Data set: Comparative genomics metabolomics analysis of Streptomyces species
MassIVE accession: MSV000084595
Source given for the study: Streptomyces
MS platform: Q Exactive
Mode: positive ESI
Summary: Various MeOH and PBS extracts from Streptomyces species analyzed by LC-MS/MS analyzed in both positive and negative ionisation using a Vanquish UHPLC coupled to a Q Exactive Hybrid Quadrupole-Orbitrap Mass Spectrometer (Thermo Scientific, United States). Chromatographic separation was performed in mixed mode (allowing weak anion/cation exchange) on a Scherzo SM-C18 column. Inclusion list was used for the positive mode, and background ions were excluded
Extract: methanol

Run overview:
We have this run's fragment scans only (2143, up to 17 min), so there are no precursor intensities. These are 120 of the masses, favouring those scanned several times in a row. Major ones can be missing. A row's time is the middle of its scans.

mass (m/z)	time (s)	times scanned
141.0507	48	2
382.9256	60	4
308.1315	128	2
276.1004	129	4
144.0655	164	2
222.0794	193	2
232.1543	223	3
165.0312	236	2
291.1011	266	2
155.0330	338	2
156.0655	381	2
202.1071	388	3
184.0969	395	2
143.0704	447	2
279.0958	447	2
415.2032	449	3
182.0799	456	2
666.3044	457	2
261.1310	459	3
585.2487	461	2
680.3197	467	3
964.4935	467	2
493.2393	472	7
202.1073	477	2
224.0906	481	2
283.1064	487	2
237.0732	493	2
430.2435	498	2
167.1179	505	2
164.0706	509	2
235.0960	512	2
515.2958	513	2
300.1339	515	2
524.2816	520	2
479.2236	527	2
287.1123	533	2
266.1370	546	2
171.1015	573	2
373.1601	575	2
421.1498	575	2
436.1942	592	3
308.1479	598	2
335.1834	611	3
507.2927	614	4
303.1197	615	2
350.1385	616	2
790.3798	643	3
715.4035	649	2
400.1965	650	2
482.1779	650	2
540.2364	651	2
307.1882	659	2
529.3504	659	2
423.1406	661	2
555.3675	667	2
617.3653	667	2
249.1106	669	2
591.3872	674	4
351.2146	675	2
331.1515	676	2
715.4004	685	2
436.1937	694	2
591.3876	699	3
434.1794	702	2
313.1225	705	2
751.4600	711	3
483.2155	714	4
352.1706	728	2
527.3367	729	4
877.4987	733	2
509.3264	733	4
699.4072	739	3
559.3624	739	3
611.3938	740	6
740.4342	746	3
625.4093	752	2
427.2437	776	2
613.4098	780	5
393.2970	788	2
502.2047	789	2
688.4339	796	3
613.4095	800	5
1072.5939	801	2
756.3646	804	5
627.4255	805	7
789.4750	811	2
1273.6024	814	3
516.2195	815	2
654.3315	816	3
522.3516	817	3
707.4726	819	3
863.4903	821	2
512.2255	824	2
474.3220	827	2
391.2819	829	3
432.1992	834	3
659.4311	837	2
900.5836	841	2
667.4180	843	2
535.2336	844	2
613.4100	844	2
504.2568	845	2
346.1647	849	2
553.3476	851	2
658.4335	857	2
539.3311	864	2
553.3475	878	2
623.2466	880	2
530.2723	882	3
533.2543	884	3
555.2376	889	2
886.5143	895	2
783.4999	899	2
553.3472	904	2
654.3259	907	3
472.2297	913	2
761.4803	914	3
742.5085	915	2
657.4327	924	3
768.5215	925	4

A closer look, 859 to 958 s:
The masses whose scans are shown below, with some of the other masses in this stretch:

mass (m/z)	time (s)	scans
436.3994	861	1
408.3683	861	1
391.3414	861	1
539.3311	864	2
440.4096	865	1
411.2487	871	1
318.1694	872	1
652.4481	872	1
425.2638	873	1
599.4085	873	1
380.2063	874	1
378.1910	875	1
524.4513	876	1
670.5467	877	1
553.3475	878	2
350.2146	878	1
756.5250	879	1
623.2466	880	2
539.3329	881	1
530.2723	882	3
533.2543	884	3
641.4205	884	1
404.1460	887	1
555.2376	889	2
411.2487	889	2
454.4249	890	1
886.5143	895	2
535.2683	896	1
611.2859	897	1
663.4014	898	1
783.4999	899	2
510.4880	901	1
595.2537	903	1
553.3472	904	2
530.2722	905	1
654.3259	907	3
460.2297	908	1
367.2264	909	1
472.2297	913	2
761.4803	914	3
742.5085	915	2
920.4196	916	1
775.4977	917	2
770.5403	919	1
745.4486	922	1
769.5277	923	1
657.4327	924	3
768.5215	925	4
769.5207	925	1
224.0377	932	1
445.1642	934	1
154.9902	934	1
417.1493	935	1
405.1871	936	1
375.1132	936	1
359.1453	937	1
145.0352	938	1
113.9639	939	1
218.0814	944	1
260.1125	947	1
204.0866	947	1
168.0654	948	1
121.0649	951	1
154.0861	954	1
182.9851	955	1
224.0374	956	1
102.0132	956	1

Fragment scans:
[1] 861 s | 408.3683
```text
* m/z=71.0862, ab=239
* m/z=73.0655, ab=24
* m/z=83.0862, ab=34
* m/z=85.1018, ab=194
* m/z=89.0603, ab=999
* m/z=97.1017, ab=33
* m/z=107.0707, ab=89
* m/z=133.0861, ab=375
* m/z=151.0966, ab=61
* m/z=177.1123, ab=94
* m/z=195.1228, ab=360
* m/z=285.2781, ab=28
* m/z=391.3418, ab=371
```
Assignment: [M+NH4]+ of C22H46O5; a weak lead is 2-[2-[2-(2-tetradecoxyethoxy)ethoxy]ethoxy]ethanol, CCCCCCCCCCCCCCOCCOCCOCCOCCO or something close to it. Likely class: Organooxygen compounds.
Peak formulas, by exact mass:
  391.3418 = C22H47O5+ (NH3 lost)
  195.1228 = C8H19O5+
  151.0966 = C6H15O4+
  107.0707 = C4H11O3+
  85.1018 = C6H13+
  71.0862 = C5H11+

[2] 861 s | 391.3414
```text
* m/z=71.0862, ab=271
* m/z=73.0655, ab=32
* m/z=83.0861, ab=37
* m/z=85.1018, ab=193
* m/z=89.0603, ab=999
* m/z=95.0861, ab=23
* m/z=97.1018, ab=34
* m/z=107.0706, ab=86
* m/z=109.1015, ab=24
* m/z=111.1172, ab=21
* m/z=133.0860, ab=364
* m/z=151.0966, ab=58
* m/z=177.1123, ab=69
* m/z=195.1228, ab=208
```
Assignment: Elutes with scan 1, and together they fit one molecule, C22H46O5, as [M+NH4]+ there and [M+H]+ here. The ion is then C22H47O5+.
Peak formulas, by exact mass:
  195.1228 = C8H19O5+
  151.0966 = C6H15O4+
  107.0706 = C4H11O3+
  85.1018 = C6H13+
  71.0862 = C5H11+

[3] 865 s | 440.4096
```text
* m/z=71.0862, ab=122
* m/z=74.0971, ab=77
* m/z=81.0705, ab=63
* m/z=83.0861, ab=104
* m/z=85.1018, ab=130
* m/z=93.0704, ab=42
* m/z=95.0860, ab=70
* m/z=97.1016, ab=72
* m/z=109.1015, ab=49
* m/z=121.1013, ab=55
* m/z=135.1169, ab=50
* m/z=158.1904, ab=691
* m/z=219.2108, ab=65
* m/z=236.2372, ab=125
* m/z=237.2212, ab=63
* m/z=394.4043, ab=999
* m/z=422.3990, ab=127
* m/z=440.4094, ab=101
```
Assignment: C27H54NO3+; most likely C27H53NO3 as [M+H]+. No structure assigned. Likely class: Fatty Acyls.
Peak formulas, by exact mass:
  440.4094 = C27H54NO3+ (precursor)
  422.3990 = C27H52NO2+ (H2O lost)
  394.4043 = C26H52NO+ (CH2O2 lost)
  237.2212 = C16H29O+
  236.2372 = C16H30N+
  219.2108 = C16H27+
  158.1904 = C10H24N+
  135.1169 = C10H15+
  121.1013 = C9H13+
  109.1015 = C8H13+
  97.1016 = C7H13+
  95.0860 = C7H11+
  93.0704 = C7H9+
  85.1018 = C6H13+
  83.0861 = C6H11+
  81.0705 = C6H9+
  74.0971 = C4H12N+
  71.0862 = C5H11+

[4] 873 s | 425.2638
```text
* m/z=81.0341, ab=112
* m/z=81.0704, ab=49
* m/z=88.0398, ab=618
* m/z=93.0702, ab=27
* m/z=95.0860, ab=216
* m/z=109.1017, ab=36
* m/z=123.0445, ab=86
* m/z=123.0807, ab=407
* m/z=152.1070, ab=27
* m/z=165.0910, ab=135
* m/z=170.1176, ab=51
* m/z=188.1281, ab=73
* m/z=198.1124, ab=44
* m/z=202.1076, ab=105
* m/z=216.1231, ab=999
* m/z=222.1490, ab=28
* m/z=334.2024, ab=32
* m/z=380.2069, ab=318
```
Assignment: Mass differences fit C2H7N to 380.2069. Low-mass fragments fit 123.0807 C8H11O+, 123.0445 C7H7O2+, 95.0860 C7H11+, 88.0398 C3H6NO2+, 81.0341 C5H5O+. Candidate ion formulas, none certain: C22H37N2O6+ 0.34. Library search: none.

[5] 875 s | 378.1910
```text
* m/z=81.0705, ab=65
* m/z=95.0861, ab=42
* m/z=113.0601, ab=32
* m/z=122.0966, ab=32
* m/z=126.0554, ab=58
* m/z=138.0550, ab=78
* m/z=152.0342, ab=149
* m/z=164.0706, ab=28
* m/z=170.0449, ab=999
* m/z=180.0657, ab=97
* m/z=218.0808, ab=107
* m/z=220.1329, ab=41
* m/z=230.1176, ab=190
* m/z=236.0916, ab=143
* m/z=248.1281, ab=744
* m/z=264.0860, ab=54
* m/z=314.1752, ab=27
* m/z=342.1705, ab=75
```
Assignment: C20H28NO6+; most likely C20H27NO6 as [M+H]+. No structure assigned.
Peak formulas, by exact mass:
  342.1705 = C20H24NO4+ (2 H2O lost)
  248.1281 = C14H18NO3+
  236.0916 = C12H14NO4+
  230.1176 = C14H16NO2+
  220.1329 = C13H18NO2+
  218.0808 = C12H12NO3+
  180.0657 = C9H10NO3+
  170.0449 = C7H8NO4+
  152.0342 = C7H6NO3+
  138.0550 = C7H8NO2+
  126.0554 = C6H8NO2+
  95.0861 = C7H11+
  81.0705 = C6H9+

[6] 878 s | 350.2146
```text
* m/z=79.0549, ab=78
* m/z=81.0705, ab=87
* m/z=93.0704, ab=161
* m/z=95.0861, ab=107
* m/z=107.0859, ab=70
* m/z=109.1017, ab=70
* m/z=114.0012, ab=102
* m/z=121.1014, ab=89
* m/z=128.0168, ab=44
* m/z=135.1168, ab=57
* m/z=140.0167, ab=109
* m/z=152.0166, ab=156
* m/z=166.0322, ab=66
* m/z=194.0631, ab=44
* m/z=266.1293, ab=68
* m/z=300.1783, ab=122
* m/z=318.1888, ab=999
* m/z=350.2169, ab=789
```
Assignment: C20H32NO2S+; most likely C20H31NO2S as [M+H]+. No structure assigned.
Peak formulas, by exact mass:
  350.2169 = C20H32NO2S+ (precursor)
  318.1888 = C19H28NOS+ (CH4O lost)
  300.1783 = C19H26NS+
  194.0631 = C10H12NOS+
  166.0322 = C8H8NOS+
  152.0166 = C7H6NOS+
  140.0167 = C6H6NOS+
  135.1168 = C10H15+
  128.0168 = C5H6NOS+
  121.1014 = C9H13+
  114.0012 = C4H4NOS+
  109.1017 = C8H13+
  107.0859 = C8H11+
  95.0861 = C7H11+
  93.0704 = C7H9+
  81.0705 = C6H9+
  79.0549 = C6H7+

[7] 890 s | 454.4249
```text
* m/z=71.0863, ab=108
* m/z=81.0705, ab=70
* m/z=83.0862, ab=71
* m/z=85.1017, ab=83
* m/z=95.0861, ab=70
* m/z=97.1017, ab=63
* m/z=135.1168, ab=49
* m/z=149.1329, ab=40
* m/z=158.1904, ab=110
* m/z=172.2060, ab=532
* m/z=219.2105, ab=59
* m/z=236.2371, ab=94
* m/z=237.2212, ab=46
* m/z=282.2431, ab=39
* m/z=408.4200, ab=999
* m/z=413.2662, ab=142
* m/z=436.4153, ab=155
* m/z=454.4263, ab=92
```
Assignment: C28H56NO3+; most likely C28H55NO3 as [M+H]+. No structure assigned. Likely class: Fatty Acyls.
Peak formulas, by exact mass:
  454.4263 = C28H56NO3+ (precursor)
  436.4153 = C28H54NO2+ (H2O lost)
  408.4200 = C27H54NO+ (CH2O2 lost)
  237.2212 = C16H29O+
  236.2371 = C16H30N+
  219.2105 = C16H27+
  172.2060 = C11H26N+
  158.1904 = C10H24N+
  135.1168 = C10H15+
  97.1017 = C7H13+
  95.0861 = C7H11+
  85.1017 = C6H13+
  83.0862 = C6H11+
  81.0705 = C6H9+
  71.0863 = C5H11+

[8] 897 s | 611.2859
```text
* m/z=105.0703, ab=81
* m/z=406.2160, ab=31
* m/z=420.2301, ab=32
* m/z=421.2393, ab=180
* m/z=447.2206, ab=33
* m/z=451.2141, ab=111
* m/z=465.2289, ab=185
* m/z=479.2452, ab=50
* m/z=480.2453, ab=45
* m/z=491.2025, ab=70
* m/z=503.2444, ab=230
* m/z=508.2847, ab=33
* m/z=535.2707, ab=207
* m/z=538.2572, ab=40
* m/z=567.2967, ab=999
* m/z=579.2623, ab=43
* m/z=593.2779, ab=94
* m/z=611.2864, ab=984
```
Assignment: C35H39N4O6+; most likely C35H38N4O6 as [M+H]+. No structure assigned. Likely class: Tetrapyrroles and derivatives.
Peak formulas, by exact mass:
  611.2864 = C35H39N4O6+ (precursor)
  593.2779 = C35H37N4O5+ (H2O lost)
  579.2623 = C34H35N4O5+ (CH4O lost)
  567.2967 = C34H39N4O4+ (CO2 lost)
  535.2707 = C33H35N4O3+ (C2H4O3 lost)
  480.2453 = C34H30N3+
  479.2452 = C30H31N4O2+
  105.0703 = C8H9+
Chance of each structure for C35H38N4O6 [M+H]+:
  CCC1c2cc3[nH]c4c(c3C)C(=O)C(C(=O)O)c4c3nc(cc4[nH]c(cc(n2)C1C)c(C(C)=O)c4C)C(C)C3CCC(=O)OC: 19%
  CCC1c2cc3[nH]c4c(c3C)C(=O)C(C(=O)OC)c4c3nc(cc4[nH]c(cc(n2)C1C)c(C(C)=O)c4C)C(C)C3CCC(=O)O: 4%
  none of these: 77%

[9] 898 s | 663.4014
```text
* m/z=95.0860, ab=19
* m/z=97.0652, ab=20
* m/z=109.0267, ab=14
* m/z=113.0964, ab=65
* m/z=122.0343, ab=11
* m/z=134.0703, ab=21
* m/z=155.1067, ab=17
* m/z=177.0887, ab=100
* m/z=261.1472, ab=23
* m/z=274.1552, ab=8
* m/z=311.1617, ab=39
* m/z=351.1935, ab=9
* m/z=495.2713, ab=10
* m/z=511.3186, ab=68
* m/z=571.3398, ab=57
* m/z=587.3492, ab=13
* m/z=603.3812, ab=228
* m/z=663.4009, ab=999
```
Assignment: C42H56NaO5+; most likely C42H56O5 as [M+Na]+. No structure assigned. Likely class: Prenol lipids.
Peak formulas, by exact mass:
  663.4009 = C42H56NaO5+ (precursor)
  603.3812 = C40H52NaO3+ (C2H4O2 lost)
  587.3492 = C39H48NaO3+ (C3H8O2 lost)
  571.3398 = C35H48NaO5+ (C7H8 lost)
  511.3186 = C33H44NaO3+
  311.1617 = C18H24NaO3+
  261.1472 = C14H22NaO3+
  177.0887 = C9H14NaO2+
  155.1067 = C9H15O2+
  113.0964 = C7H13O+
  109.0267 = C4H6NaO2+
  97.0652 = C6H9O+
  95.0860 = C7H11+
Chance of each structure for C42H56O5 [M+Na]+:
  Crassostreaxanthin A acetate, CC(=O)CC1CC(C)C(C)(CC(=O)C(C)=CC=CC(C)=CC=CC=C(C)C=CC=C(C)C#CC2=C(C)CC(OC(C)=O)CC2(C)C)O1: 33%
  none of these: 67%

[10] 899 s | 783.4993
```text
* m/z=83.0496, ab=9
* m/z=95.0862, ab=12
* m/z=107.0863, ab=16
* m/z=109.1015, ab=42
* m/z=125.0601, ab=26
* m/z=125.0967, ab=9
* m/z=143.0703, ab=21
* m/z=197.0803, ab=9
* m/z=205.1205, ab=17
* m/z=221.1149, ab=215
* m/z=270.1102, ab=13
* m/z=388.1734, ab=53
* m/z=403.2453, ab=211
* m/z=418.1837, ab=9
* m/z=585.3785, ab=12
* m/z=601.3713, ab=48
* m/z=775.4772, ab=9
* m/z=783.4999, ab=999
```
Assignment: Low-mass fragments fit 143.0703 C7H11O3+, 125.0601 C7H9O2+, 109.1015 C8H13+, 107.0863 C8H11+, 95.0862 C7H11+. No confident formula. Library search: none.

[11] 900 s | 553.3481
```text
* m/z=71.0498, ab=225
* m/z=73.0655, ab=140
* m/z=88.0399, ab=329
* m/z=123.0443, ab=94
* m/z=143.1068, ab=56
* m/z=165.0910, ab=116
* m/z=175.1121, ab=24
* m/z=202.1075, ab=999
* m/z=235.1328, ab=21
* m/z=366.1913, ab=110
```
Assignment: Candidate ion formulas, none certain: C29H49N2O8+ 0.64. Assuming C29H49N2O8+: peaks explained: 366.1913 C19H28NO6+, 202.1075 C9H16NO4+, 165.0910 C10H13O2+, 143.1068 C8H15O2+, 123.0443 C7H7O2+, 88.0399 C3H6NO2+, 73.0655 C4H9O+, 71.0498 C4H7O+. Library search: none.

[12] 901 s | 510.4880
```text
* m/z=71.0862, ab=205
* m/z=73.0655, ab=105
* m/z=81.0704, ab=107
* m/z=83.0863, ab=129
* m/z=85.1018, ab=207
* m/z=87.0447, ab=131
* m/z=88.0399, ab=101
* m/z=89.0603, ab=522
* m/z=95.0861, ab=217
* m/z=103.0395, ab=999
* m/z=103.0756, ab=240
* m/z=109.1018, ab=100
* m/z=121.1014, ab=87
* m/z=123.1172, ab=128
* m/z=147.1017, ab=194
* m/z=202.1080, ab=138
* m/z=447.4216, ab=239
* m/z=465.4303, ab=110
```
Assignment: Composition C32H64NO3+; not identified further.
Peak formulas, by exact mass:
  465.4303 = C30H57O3+ (C2H7N lost)
  447.4216 = C30H55O2+
  147.1017 = C7H15O3+
  123.1172 = C9H15+
  121.1014 = C9H13+
  109.1018 = C8H13+
  103.0756 = C5H11O2+
  103.0395 = C4H7O3+
  95.0861 = C7H11+
  87.0447 = C4H7O2+
  85.1018 = C6H13+
  83.0863 = C6H11+
  81.0704 = C6H9+
  73.0655 = C4H9O+
  71.0862 = C5H11+

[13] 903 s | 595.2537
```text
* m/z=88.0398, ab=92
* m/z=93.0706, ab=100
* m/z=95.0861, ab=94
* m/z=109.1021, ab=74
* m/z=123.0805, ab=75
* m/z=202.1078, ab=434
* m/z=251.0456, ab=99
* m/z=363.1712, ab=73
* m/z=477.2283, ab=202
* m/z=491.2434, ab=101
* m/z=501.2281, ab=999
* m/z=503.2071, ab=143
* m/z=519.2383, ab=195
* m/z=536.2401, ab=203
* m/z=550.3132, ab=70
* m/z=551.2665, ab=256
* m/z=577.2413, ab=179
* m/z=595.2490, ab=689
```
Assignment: Mass differences fit CO2 to 551.2665. Low-mass fragments fit 123.0805 C8H11O+, 95.0861 C7H11+, 93.0706 C7H9+, 88.0398 C3H6NO2+. No confident formula. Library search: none.

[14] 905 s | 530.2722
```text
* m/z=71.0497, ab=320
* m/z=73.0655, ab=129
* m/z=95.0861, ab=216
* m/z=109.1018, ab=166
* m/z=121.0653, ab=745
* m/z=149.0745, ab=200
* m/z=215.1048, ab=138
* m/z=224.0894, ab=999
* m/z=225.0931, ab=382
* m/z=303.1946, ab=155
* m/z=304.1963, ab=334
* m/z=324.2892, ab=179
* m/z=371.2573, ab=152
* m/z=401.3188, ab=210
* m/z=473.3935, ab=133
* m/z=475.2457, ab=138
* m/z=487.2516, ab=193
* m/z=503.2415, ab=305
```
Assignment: Tentative composition C27H41NNaO8+.
Peak formulas, by exact mass:
  371.2573 = C22H36NaO3+
  303.1946 = C17H28NaO3+
  224.0894 = C9H15NNaO4+
  215.1048 = C12H16NaO2+
  121.0653 = C8H9O+
  109.1018 = C8H13+
  95.0861 = C7H11+
  73.0655 = C4H9O+
  71.0497 = C4H7O+

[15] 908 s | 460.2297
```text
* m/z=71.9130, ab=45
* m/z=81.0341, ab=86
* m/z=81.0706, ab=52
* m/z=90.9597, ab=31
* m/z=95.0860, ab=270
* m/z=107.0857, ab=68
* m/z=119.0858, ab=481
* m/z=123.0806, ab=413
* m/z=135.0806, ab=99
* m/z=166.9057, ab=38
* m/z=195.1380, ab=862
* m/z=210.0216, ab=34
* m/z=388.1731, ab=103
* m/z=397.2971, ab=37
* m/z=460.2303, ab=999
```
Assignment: Low-mass fragments fit 135.0806 C9H11O+, 123.0806 C8H11O+, 119.0858 C9H11+, 107.0857 C8H11+, 95.0860 C7H11+, 81.0706 C6H9+, 81.0341 C5H5O+. Candidate ion formulas, none certain: C20H34N3O9+ 0.27; C18H39NO10P+ 0.24. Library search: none.

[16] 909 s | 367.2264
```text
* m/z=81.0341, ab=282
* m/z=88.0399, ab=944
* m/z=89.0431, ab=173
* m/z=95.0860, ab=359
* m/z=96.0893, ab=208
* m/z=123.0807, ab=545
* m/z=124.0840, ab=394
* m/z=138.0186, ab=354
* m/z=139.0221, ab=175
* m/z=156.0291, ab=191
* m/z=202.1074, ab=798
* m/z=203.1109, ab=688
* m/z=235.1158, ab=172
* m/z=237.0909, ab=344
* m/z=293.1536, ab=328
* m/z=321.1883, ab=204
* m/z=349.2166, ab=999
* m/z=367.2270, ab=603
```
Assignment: Mass differences fit H2O to 349.2166. Low-mass fragments fit 123.0807 C8H11O+, 95.0860 C7H11+, 88.0399 C3H6NO2+, 81.0341 C5H5O+. No confident formula. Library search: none.

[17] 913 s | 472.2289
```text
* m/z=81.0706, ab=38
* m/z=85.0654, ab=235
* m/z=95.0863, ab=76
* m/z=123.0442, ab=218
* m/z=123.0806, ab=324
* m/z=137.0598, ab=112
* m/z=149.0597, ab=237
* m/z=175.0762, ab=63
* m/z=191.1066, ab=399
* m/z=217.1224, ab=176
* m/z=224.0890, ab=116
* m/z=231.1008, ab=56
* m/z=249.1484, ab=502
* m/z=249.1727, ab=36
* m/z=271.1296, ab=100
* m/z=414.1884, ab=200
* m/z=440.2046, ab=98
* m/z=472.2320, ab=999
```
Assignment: Mass differences fit CH4O to 440.2046. Low-mass fragments fit 123.0806 C8H11O+, 123.0442 C7H7O2+, 95.0863 C7H11+, 85.0654 C5H9O+, 81.0706 C6H9+. Candidate ion formulas, none certain: C21H34N3O9+ 0.13. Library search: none.

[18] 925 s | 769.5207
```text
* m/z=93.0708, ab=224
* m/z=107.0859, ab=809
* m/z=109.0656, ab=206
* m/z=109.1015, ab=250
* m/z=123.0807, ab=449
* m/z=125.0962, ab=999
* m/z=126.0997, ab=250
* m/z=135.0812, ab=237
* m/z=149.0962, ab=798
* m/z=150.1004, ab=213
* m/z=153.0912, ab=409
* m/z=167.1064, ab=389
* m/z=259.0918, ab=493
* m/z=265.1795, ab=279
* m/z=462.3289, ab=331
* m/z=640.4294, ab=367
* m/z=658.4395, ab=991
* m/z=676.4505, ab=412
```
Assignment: Tentative composition C41H73N2O11+. Another ion of the same compound would help confirm this.
Peak formulas, by exact mass:
  676.4505 = C34H64N2O11+•
  658.4395 = C34H62N2O10+•
  640.4294 = C34H60N2O9+•
  265.1795 = C16H25O3+
  167.1064 = C10H15O2+
  153.0912 = C9H13O2+
  149.0962 = C10H13O+
  135.0812 = C9H11O+
  125.0962 = C8H13O+
  123.0807 = C8H11O+
  109.1015 = C8H13+
  109.0656 = C7H9O+
  107.0859 = C8H11+
  93.0708 = C7H9+

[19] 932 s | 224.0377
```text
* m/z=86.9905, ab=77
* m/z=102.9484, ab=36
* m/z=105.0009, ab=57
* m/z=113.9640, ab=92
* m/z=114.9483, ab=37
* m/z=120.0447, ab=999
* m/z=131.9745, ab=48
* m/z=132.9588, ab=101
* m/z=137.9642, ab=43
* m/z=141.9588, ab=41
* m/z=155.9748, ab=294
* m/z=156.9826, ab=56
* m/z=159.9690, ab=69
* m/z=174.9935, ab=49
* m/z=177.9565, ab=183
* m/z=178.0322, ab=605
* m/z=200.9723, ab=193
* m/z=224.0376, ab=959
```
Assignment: Dihydroaeruginoic acid, O=C(O)C1CSC(c2ccccc2O)=N1; C10H9NO3S, [M+H]+. No standard was run. Likely class: Carboxylic acids and derivatives.
Peak formulas, by exact mass:
  224.0376 = C10H10NO3S+ (precursor)
  178.0322 = C9H8NOS+ (CH2O2 lost)
  141.9588 = C4NO3S+ (C6H10 lost)
  131.9745 = C3H2NO3S+ (C7H8 lost)
  120.0447 = C7H6NO+
  113.9640 = C3NO2S+
  105.0009 = C3H5O2S+
  86.9905 = C3H3OS+
Chance of each structure for C10H9NO3S [M+H]+:
  Dihydroaeruginoic acid, O=C(O)C1CSC(c2ccccc2O)=N1: 90%
  none of these: 10%

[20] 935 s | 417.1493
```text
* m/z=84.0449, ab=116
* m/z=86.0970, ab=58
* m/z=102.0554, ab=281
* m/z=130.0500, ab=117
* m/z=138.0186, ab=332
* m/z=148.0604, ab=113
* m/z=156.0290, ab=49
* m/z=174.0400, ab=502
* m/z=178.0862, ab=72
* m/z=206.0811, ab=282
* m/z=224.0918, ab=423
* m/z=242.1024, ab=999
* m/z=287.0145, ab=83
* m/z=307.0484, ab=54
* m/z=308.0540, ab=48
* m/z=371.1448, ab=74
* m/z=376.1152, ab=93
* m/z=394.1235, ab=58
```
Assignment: Low-mass fragments fit 130.0500 C5H8NO3+, 102.0554 C4H8NO2+, 86.0970 C5H12N+, 84.0449 C4H6NO+. Candidate ion formulas, none certain: C17H25N2O10+ 0.41. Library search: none.

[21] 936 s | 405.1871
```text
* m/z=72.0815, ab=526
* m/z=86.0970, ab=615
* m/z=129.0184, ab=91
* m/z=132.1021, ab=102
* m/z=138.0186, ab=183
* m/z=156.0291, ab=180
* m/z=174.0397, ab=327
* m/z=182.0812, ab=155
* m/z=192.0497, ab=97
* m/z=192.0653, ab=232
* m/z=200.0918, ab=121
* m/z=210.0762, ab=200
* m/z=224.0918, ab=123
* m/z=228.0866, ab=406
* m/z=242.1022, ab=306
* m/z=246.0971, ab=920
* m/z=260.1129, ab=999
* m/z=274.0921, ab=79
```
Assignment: C17H29N2O9+; most likely C17H28N2O9 as [M+H]+. No structure assigned. Likely class: Carboxylic acids and derivatives.
Peak formulas, by exact mass:
  274.0921 = C11H16NO7+
  260.1129 = C11H18NO6+
  246.0971 = C10H16NO6+
  242.1022 = C11H16NO5+
  228.0866 = C10H14NO5+
  224.0918 = C11H14NO4+
  210.0762 = C10H12NO4+
  200.0918 = C9H14NO4+
  192.0653 = C10H10NO3+
  182.0812 = C9H12NO3+
  174.0397 = C6H8NO5+
  156.0291 = C6H6NO4+
  138.0186 = C6H4NO3+
  132.1021 = C6H14NO2+
  129.0184 = C5H5O4+
  86.0970 = C5H12N+
  72.0815 = C4H10N+

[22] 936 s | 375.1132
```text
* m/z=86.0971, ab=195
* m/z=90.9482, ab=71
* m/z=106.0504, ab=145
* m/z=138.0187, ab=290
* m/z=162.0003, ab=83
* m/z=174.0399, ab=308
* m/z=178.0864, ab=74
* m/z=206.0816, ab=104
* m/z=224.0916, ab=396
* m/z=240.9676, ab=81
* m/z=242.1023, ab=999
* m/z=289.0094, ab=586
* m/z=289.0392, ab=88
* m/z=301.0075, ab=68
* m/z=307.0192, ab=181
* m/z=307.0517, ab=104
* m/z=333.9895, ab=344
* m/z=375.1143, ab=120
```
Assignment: Mass differences fit C5H8 to 307.0517. Low-mass fragments fit 106.0504 C3H8NO3+, 86.0971 C5H12N+. No confident formula. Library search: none.

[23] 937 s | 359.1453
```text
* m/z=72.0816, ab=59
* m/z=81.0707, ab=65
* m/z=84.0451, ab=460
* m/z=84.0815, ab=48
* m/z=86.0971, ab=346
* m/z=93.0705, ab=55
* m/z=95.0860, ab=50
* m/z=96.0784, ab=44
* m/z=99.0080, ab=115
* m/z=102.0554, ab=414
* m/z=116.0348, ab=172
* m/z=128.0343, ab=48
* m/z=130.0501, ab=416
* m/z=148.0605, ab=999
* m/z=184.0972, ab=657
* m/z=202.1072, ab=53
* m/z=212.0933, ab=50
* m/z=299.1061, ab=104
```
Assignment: Candidate ion formulas, none certain: C15H23N2O8+ 0.63. Assuming C15H23N2O8+: fragment formulas: 202.1072 C9H16NO4+, 184.0972 C9H14NO3+, 148.0605 C5H10NO4+, 130.0501 C5H8NO3+, 128.0343 C5H6NO3+, 116.0348 C4H6NO3+, 102.0554 C4H8NO2+, 99.0080 C4H3O3+, 95.0860 C7H11+, 93.0705 C7H9+, 86.0971 C5H12N+, 84.0815 C5H10N+, 84.0451 C4H6NO+, 81.0707 C6H9+, 72.0816 C4H10N+. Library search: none.

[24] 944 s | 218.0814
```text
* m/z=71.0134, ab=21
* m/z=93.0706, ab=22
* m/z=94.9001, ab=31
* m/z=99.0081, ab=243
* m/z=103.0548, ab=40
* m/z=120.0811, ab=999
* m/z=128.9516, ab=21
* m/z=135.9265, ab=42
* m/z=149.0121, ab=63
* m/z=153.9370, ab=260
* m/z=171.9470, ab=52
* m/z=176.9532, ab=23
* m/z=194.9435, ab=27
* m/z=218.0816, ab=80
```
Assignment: C12H12NO3+; most likely C12H11NO3 as [M+H]+. No structure assigned. This scan alone may not settle the call.
Peak formulas, by exact mass:
  218.0816 = C12H12NO3+ (precursor)
  120.0811 = C8H10N+ (C4H2O3 lost)
  103.0548 = C8H7+
  99.0081 = C4H3O3+

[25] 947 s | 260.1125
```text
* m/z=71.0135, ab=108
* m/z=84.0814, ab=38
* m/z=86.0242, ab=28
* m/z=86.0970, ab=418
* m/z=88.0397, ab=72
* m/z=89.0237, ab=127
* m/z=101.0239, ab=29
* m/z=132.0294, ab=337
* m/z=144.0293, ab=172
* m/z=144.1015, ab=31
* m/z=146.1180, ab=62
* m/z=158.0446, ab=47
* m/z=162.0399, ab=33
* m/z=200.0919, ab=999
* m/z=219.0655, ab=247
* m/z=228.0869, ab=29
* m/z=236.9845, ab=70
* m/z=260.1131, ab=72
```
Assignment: Tentative composition C11H18NO6+.
Peak formulas, by exact mass:
  260.1131 = C11H18NO6+ (precursor)
  200.0919 = C9H14NO4+ (C2H4O2 lost)
  158.0446 = C6H8NO4+
  146.1180 = C7H16NO2+
  144.0293 = C5H6NO4+
  132.0294 = C4H6NO4+
  89.0237 = C3H5O3+
  88.0397 = C3H6NO2+
  86.0970 = C5H12N+
  71.0135 = C3H3O2+

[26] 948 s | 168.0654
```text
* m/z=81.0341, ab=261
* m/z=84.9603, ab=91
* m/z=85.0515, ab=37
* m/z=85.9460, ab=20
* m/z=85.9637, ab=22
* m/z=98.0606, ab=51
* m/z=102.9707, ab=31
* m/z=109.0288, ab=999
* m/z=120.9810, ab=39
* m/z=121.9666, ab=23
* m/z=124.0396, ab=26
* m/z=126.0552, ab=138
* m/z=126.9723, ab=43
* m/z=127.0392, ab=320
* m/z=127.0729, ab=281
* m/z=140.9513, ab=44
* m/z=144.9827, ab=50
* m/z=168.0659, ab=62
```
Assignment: Composition C8H10NO3+; not identified further.
Peak formulas, by exact mass:
  168.0659 = C8H10NO3+ (precursor)
  127.0392 = C6H7O3+ (C2H3N lost)
  126.0552 = C6H8NO2+ (C2H2O lost)
  109.0288 = C6H5O2+ (C2H5NO lost)
  98.0606 = C5H8NO+ (C3H2O2 lost)
  81.0341 = C5H5O+ (C3H5NO2 lost)

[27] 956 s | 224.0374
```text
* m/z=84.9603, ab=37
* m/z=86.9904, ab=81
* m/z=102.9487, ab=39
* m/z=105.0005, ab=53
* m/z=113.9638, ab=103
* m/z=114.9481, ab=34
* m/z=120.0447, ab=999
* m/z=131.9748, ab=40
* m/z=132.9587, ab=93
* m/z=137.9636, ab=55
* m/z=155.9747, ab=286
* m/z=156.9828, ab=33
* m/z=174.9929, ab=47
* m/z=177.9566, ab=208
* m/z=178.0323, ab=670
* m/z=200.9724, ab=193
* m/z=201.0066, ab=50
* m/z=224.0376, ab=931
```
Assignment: Dihydroaeruginoic acid, O=C(O)C1CSC(c2ccccc2O)=N1; C10H9NO3S, [M+H]+. No standard was run. Likely class: Carboxylic acids and derivatives.
Peak formulas, by exact mass:
  224.0376 = C10H10NO3S+ (precursor)
  178.0323 = C9H8NOS+ (CH2O2 lost)
  131.9748 = C3H2NO3S+ (C7H8 lost)
  120.0447 = C7H6NO+
  113.9638 = C3NO2S+
  105.0005 = C3H5O2S+
  86.9904 = C3H3OS+
Chance of each structure for C10H9NO3S [M+H]+:
  Dihydroaeruginoic acid, O=C(O)C1CSC(c2ccccc2O)=N1: 90%
  none of these: 10%

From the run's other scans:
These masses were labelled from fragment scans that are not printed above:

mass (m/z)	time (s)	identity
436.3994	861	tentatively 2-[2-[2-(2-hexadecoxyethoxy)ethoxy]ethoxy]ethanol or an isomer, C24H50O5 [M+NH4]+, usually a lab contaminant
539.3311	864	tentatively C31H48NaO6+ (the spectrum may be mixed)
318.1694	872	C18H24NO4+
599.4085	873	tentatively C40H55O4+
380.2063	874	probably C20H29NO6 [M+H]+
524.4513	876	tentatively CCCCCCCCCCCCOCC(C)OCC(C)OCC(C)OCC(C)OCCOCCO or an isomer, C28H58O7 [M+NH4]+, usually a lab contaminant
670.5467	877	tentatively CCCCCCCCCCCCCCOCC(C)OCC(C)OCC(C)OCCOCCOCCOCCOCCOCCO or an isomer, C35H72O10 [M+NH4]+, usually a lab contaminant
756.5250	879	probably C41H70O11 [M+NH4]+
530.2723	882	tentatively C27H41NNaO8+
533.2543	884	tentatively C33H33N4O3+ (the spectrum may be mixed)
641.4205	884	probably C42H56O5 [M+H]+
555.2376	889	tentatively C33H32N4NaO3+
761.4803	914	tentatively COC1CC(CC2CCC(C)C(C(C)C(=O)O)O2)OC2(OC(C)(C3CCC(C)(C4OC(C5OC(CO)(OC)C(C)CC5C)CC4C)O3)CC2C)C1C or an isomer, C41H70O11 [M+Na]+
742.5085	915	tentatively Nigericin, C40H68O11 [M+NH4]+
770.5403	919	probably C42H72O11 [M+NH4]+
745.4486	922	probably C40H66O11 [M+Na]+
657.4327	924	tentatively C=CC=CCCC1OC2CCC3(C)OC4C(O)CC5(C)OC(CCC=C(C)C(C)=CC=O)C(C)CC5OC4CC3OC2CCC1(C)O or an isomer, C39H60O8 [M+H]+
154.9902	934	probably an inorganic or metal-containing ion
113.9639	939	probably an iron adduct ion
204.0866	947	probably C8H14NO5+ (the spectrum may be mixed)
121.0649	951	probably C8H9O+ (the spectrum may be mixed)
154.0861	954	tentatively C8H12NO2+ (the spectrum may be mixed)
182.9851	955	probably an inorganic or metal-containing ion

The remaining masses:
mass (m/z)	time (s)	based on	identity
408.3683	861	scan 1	tentatively 2-[2-[2-(2-tetradecoxyethoxy)ethoxy]ethoxy]ethanol or an isomer, C22H46O5 [M+NH4]+, usually a lab contaminant
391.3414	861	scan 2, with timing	probably [M+H]+ of the molecule that gives 408.3683 (C22H46O5), usually a lab contaminant
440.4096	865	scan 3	probably C27H53NO3 [M+H]+
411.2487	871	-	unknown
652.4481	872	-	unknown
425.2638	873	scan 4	unknown
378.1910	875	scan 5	probably C20H27NO6 [M+H]+
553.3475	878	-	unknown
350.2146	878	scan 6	probably C20H31NO2S [M+H]+
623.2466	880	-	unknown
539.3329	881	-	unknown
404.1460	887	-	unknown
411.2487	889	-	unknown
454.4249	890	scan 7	probably C28H55NO3 [M+H]+
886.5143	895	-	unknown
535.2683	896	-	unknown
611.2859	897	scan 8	probably C35H38N4O6 [M+H]+
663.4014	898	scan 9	probably C42H56O5 [M+Na]+
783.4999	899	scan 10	unknown
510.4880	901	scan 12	C32H64NO3+
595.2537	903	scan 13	unknown
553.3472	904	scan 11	unknown
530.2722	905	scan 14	tentatively C27H41NNaO8+
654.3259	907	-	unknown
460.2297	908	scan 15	unknown
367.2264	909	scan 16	unknown
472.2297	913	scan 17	unknown
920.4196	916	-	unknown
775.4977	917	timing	probably [M+Na]+ of the molecule that gives 770.5403 (C42H72O11)
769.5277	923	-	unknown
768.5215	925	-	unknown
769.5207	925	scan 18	tentatively C41H73N2O11+
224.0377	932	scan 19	Dihydroaeruginoic acid, C10H9NO3S [M+H]+
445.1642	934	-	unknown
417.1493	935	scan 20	unknown
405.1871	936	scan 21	probably C17H28N2O9 [M+H]+
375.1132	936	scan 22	unknown
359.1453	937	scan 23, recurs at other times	unknown (perhaps background, or a peak's tail)
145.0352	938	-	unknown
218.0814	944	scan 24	probably C12H11NO3 [M+H]+
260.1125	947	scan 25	tentatively C11H18NO6+
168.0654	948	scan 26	C8H10NO3+
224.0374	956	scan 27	Dihydroaeruginoic acid, C10H9NO3S [M+H]+
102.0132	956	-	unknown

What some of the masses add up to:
- At 861 s, 2 masses probably come from one molecule, tentatively 2-[2-[2-(2-tetradecoxyethoxy)ethoxy]ethoxy]ethanol or an isomer (C22H46O5), usually a lab contaminant: 408.3683 [M+NH4]+ and 391.3414 [M+H]+.
- At 919 s, 2 masses probably come from one molecule, C42H72O11: 770.5403 [M+NH4]+ and 775.4977 [M+Na]+.